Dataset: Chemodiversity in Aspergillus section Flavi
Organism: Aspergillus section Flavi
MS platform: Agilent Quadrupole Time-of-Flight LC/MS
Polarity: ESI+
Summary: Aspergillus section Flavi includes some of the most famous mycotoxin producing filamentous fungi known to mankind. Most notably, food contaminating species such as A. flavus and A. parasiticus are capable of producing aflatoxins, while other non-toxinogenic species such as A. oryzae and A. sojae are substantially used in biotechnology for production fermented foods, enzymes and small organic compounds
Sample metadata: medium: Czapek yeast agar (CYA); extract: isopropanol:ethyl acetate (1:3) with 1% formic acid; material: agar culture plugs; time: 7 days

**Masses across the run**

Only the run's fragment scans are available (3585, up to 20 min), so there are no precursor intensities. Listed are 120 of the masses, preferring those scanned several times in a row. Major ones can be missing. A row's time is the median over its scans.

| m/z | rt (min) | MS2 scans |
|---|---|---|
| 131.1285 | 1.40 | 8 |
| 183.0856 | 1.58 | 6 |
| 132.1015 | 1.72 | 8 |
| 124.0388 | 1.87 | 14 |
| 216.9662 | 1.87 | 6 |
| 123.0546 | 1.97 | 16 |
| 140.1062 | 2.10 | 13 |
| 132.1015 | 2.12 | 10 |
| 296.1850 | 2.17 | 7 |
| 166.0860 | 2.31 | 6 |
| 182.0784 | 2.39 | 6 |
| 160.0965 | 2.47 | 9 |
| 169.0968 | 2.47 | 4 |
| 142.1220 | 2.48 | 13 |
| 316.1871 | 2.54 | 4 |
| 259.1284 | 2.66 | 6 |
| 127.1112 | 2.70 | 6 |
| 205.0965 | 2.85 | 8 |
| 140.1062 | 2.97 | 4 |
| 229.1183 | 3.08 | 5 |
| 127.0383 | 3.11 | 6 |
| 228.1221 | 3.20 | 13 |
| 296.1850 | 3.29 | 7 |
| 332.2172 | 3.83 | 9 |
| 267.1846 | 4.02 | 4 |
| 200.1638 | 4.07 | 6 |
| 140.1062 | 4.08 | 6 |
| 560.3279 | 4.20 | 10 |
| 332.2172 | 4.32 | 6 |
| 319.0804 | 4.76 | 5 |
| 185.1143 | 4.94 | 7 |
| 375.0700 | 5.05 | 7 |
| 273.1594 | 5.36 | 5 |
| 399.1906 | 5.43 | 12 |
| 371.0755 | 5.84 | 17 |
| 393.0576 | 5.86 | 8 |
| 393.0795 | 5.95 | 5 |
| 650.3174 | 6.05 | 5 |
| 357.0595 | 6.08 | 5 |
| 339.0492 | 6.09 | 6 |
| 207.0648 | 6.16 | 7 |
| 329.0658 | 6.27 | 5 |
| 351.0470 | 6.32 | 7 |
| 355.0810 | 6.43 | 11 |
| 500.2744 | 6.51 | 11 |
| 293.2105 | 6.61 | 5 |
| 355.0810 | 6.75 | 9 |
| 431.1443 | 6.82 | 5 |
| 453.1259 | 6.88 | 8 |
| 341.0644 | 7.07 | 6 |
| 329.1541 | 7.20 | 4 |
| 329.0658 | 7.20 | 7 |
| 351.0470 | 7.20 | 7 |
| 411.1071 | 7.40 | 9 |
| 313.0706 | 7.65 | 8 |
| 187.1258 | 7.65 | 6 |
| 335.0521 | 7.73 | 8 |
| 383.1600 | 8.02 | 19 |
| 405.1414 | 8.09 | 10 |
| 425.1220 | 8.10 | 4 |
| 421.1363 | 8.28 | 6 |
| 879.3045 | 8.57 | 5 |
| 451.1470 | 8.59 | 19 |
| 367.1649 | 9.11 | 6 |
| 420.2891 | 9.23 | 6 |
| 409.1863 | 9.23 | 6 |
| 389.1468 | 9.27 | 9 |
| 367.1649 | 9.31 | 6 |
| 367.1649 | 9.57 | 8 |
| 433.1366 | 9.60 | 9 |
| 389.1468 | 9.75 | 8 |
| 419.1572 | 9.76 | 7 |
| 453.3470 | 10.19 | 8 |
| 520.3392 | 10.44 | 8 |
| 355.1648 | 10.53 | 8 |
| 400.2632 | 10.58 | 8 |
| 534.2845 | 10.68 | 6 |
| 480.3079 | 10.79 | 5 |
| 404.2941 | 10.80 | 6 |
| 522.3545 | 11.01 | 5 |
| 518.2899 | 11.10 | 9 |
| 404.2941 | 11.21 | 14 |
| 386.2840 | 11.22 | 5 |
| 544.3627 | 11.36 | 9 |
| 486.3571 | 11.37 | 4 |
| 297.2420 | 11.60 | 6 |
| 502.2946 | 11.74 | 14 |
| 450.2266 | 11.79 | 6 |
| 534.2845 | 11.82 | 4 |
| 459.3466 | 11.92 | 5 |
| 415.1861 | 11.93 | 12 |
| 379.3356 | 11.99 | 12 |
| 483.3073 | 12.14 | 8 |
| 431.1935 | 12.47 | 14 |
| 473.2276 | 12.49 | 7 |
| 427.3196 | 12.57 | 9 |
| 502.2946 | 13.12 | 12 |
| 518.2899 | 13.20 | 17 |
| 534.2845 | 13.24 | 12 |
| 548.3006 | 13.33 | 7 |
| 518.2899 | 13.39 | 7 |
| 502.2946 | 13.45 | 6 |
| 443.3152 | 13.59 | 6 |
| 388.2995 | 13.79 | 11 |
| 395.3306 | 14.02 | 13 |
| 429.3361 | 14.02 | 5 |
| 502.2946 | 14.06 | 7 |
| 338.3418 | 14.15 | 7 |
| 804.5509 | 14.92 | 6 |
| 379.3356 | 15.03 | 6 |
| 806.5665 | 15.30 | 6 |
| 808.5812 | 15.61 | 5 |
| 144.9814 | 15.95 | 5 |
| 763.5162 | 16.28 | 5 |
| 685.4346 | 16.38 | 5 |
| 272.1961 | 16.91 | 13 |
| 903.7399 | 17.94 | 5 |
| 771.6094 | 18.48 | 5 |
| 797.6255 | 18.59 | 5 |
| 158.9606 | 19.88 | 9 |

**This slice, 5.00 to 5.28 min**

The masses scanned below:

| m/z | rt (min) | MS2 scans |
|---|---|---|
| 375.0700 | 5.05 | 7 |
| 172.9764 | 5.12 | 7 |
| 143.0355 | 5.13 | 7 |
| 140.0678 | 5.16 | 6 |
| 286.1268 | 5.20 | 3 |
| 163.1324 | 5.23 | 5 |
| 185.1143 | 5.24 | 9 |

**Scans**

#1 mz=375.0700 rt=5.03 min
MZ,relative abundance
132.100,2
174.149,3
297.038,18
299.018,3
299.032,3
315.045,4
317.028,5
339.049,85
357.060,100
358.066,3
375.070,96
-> C18H15O9+; most likely C18H14O9 as [M+H]+. No structure assigned.
Annotated peaks: 375.070: C18H15O9+ (precursor); 357.060: C18H13O8+ loss of H2O; 339.049: C18H11O7+ loss of 2 H2O; 317.028: C15H9O8+ loss of C3H6O; 297.038: C16H9O6+ loss of C2H6O3

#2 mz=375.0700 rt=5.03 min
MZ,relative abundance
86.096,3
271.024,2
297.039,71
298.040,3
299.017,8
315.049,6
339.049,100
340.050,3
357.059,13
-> C18H15O9+; most likely C18H14O9 as [M+H]+. No structure assigned.
Annotated peaks: 357.059: C18H13O8+ loss of H2O; 339.049: C18H11O7+ loss of 2 H2O; 315.049: C16H11O7+ loss of C2H4O2; 297.039: C16H9O6+ loss of C2H6O3

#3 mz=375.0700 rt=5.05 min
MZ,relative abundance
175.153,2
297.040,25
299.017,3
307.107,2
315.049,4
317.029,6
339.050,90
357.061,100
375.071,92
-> C18H15O9+; most likely C18H14O9 as [M+H]+. No structure assigned.
Annotated peaks: 375.071: C18H15O9+ (precursor); 357.061: C18H13O8+ loss of H2O; 339.050: C18H11O7+ loss of 2 H2O; 317.029: C15H9O8+ loss of C3H6O; 297.040: C16H9O6+ loss of C2H6O3

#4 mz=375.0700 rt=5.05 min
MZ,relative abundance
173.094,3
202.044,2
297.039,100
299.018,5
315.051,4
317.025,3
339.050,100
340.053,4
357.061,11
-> C18H15O9+; most likely C18H14O9 as [M+H]+. No structure assigned.
Annotated peaks: 357.061: C18H13O8+ loss of H2O; 339.050: C18H11O7+ loss of 2 H2O; 315.051: C16H11O7+ loss of C2H4O2; 297.039: C16H9O6+ loss of C2H6O3

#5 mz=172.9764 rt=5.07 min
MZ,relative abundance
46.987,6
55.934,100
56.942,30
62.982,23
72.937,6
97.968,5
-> Reads as inorganic or metal-containing ion.

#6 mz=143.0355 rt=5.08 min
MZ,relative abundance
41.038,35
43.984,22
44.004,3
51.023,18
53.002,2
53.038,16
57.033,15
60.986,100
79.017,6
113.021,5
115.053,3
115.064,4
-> By mass alone: 53.038 C4H5+, 51.023 C4H3+, 41.038 C3H5+.

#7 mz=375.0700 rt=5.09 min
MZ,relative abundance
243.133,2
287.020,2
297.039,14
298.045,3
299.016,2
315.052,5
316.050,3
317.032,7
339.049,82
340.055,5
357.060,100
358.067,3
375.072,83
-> C18H15O9+; most likely C18H14O9 as [M+H]+. No structure assigned.
Annotated peaks: 375.072: C18H15O9+ (precursor); 357.060: C18H13O8+ loss of H2O; 339.049: C18H11O7+ loss of 2 H2O; 297.039: C16H9O6+ loss of C2H6O3

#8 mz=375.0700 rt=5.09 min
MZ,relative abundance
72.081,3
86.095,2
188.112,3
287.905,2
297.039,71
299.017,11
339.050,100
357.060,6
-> C18H15O9+; most likely C18H14O9 as [M+H]+. No structure assigned.
Annotated peaks: 357.060: C18H13O8+ loss of H2O; 339.050: C18H11O7+ loss of 2 H2O; 297.039: C16H9O6+ loss of C2H6O3

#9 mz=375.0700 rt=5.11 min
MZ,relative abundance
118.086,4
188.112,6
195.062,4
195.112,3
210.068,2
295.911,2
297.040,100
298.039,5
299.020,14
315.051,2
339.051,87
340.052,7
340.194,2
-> C18H15O9+; most likely C18H14O9 as [M+H]+. No structure assigned. A better scan would help confirm this.
Annotated peaks: 339.051: C18H11O7+ loss of 2 H2O; 297.040: C16H9O6+ loss of C2H6O3

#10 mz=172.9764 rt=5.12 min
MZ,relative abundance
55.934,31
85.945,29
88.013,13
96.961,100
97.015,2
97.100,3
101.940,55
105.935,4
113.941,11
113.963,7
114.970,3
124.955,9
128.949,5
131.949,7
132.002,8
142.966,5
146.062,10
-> Reads as inorganic or metal-containing ion.

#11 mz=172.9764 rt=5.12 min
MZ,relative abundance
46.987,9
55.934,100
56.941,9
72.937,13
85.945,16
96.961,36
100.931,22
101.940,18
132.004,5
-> Reads as inorganic or metal-containing ion.

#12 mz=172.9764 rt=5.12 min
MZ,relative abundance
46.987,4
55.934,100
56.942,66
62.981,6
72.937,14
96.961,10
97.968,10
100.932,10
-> Reads as inorganic or metal-containing ion.

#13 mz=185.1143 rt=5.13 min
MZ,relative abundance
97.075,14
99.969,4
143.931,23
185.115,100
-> Reads as inorganic or metal-containing ion. A better scan would help confirm this.

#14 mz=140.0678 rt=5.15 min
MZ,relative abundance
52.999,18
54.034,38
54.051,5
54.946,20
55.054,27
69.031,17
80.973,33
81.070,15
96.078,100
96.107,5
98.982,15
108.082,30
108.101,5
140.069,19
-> Best ion formula, uncertain: C5H11NNaO2+. A better scan would help confirm this.
Annotated peaks: 140.069: C5H11NNaO2+ (precursor); 96.078: C4H11NNa+ loss of CO2; 69.031: C2H6NaO+ loss of C3H5NO; 55.054: C4H7+ loss of CH4NNaO2; 54.034: C3H4N+; 52.999: CH2NaO+ loss of C4H9NO
Chance of each structure for C5H11NO2 [M+Na]+: Amyl nitrite, CC(C)CCON=O, p=0.08; VALINE, CC(C)C(N)C(=O)O, p=0.03; none of these, p=0.89

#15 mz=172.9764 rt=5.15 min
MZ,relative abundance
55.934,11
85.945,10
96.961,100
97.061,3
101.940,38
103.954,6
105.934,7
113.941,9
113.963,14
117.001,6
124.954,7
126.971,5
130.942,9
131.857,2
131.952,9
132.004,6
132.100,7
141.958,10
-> Reads as inorganic or metal-containing ion.

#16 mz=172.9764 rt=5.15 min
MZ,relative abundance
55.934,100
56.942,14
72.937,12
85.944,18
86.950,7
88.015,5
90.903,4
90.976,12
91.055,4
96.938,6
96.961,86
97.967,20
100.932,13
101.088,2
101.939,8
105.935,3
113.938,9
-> Reads as inorganic or metal-containing ion.

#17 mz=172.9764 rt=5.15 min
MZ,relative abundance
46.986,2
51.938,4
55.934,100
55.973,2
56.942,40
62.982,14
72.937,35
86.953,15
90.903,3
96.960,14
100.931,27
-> Reads as inorganic or metal-containing ion.

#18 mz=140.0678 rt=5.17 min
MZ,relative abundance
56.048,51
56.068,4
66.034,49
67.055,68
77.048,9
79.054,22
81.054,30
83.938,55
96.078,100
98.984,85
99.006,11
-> Best ion formula, uncertain: C5H11NNaO2+. A better scan would help confirm this.
Annotated peaks: 96.078: C4H11NNa+ loss of CO2; 67.055: C5H7+; 66.034: C4H4N+

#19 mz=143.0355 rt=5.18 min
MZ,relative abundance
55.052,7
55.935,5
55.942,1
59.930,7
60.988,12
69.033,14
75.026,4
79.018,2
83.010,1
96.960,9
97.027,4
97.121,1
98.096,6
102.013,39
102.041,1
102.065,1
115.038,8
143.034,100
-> By mass alone: 79.018 C5H3O+.

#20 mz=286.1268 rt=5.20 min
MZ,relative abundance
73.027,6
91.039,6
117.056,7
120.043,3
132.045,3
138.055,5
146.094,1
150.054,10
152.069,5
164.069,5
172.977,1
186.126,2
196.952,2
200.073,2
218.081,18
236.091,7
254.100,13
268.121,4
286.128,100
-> Precursor loses CH4O to 254.100. By mass alone: 91.039 C3H7O3+.

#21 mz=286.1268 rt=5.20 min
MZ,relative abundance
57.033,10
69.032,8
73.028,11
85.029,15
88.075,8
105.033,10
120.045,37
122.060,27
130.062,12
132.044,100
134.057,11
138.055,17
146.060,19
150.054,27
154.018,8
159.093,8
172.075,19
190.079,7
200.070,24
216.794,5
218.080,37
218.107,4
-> Best ion formula, uncertain: C13H20NO6+.
Annotated peaks: 218.080: C12H12NO3+; 200.070: C12H10NO2+; 172.075: C11H10NO+; 150.054: C8H8NO2+; 146.060: C9H8NO+; 138.055: C7H8NO2+; 132.044: C8H6NO+; 122.060: C7H8NO+; 120.045: C7H6NO+; 105.033: C7H5O+; 88.075: C4H10NO+; 85.029: C4H5O2+; 73.028: C3H5O2+; 69.032: C4H5O+; 57.033: C3H5O+
Chance of each structure for C13H19NO6 [M+H]+: methyl 2-(2,3,4,5-tetrahydroxypentylamino)benzoate, COC(=O)c1ccccc1NCC(O)C(O)C(O)CO, p=0.36; none of these, p=0.64

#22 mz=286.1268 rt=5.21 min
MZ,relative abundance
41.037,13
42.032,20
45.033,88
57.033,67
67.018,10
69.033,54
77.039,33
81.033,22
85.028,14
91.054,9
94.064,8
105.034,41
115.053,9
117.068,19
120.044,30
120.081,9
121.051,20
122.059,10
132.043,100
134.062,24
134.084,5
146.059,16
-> Candidate ion formulas, none certain: C13H20NO6+, score 0.56. Assuming C13H20NO6+: fragments: 146.059 C9H8NO+, 132.043 C8H6NO+, 122.059 C7H8NO+, 120.081 C8H10N+, 120.044 C7H6NO+, 115.053 C9H7+, 105.034 C7H5O+, 91.054 C7H7+, 85.028 C4H5O2+, 81.033 C5H5O+, 77.039 C6H5+, 69.033 C4H5O+, 67.018 C4H3O+, 57.033 C3H5O+, 45.033 C2H5O+.

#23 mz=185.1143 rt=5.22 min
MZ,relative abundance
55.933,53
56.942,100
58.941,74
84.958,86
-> Reads as inorganic or metal-containing ion. A better scan would help confirm this.

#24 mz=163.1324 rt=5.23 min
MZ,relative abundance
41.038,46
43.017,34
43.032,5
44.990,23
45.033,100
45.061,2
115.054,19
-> C8H19O3+; most likely C8H18O3 as [M+H]+. No structure assigned.
Annotated peaks: 45.033: C2H5O+; 43.017: C2H3O+; 41.038: C3H5+
Chance of each structure for C8H18O3 [M+H]+: Diethylene glycol diethyl ether, CCOCCOCCOCC, p=0.15; 3-(hydroxymethyl)-2-methylhexane-2,5-diol, CC(O)CC(CO)C(C)(C)O, p=0.11; octane-1,5,7-triol, CC(O)CC(O)CCCCO, p=0.10; octane-2,4,7-triol, CC(O)CCC(O)CC(C)O, p=0.07; none of these, p=0.57

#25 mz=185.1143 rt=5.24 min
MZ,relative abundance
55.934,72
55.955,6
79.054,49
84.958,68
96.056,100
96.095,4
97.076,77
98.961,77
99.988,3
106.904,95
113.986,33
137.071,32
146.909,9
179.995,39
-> Appears at about the same time as scan 24, and together they fit one molecule, C8H18O3, as [M+H]+ there and [M+Na]+ here. From this scan alone: Reads as inorganic or metal-containing ion. A better scan would help confirm this.

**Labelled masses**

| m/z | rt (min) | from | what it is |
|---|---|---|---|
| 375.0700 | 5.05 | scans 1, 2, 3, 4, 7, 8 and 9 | probably C18H14O9 [M+H]+ |
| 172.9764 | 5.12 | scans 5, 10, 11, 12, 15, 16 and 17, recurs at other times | probably an inorganic or metal-containing ion (perhaps background, or a peak's tail) |
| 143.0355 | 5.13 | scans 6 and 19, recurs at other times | no label (perhaps background, or a peak's tail) |
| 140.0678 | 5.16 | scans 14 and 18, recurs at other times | tentatively C5H11NNaO2+ (perhaps background, or a peak's tail) |
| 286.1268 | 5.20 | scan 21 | tentatively C13H20NO6+ |
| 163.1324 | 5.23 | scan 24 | probably C8H18O3 [M+H]+ |
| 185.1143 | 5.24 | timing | probably [M+Na]+ of the molecule that gives 163.1324 (C8H18O3) |

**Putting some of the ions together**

- At 5.23 min, 2 masses probably come from one molecule, C8H18O3: 163.1324 [M+H]+ and 185.1143 [M+Na]+.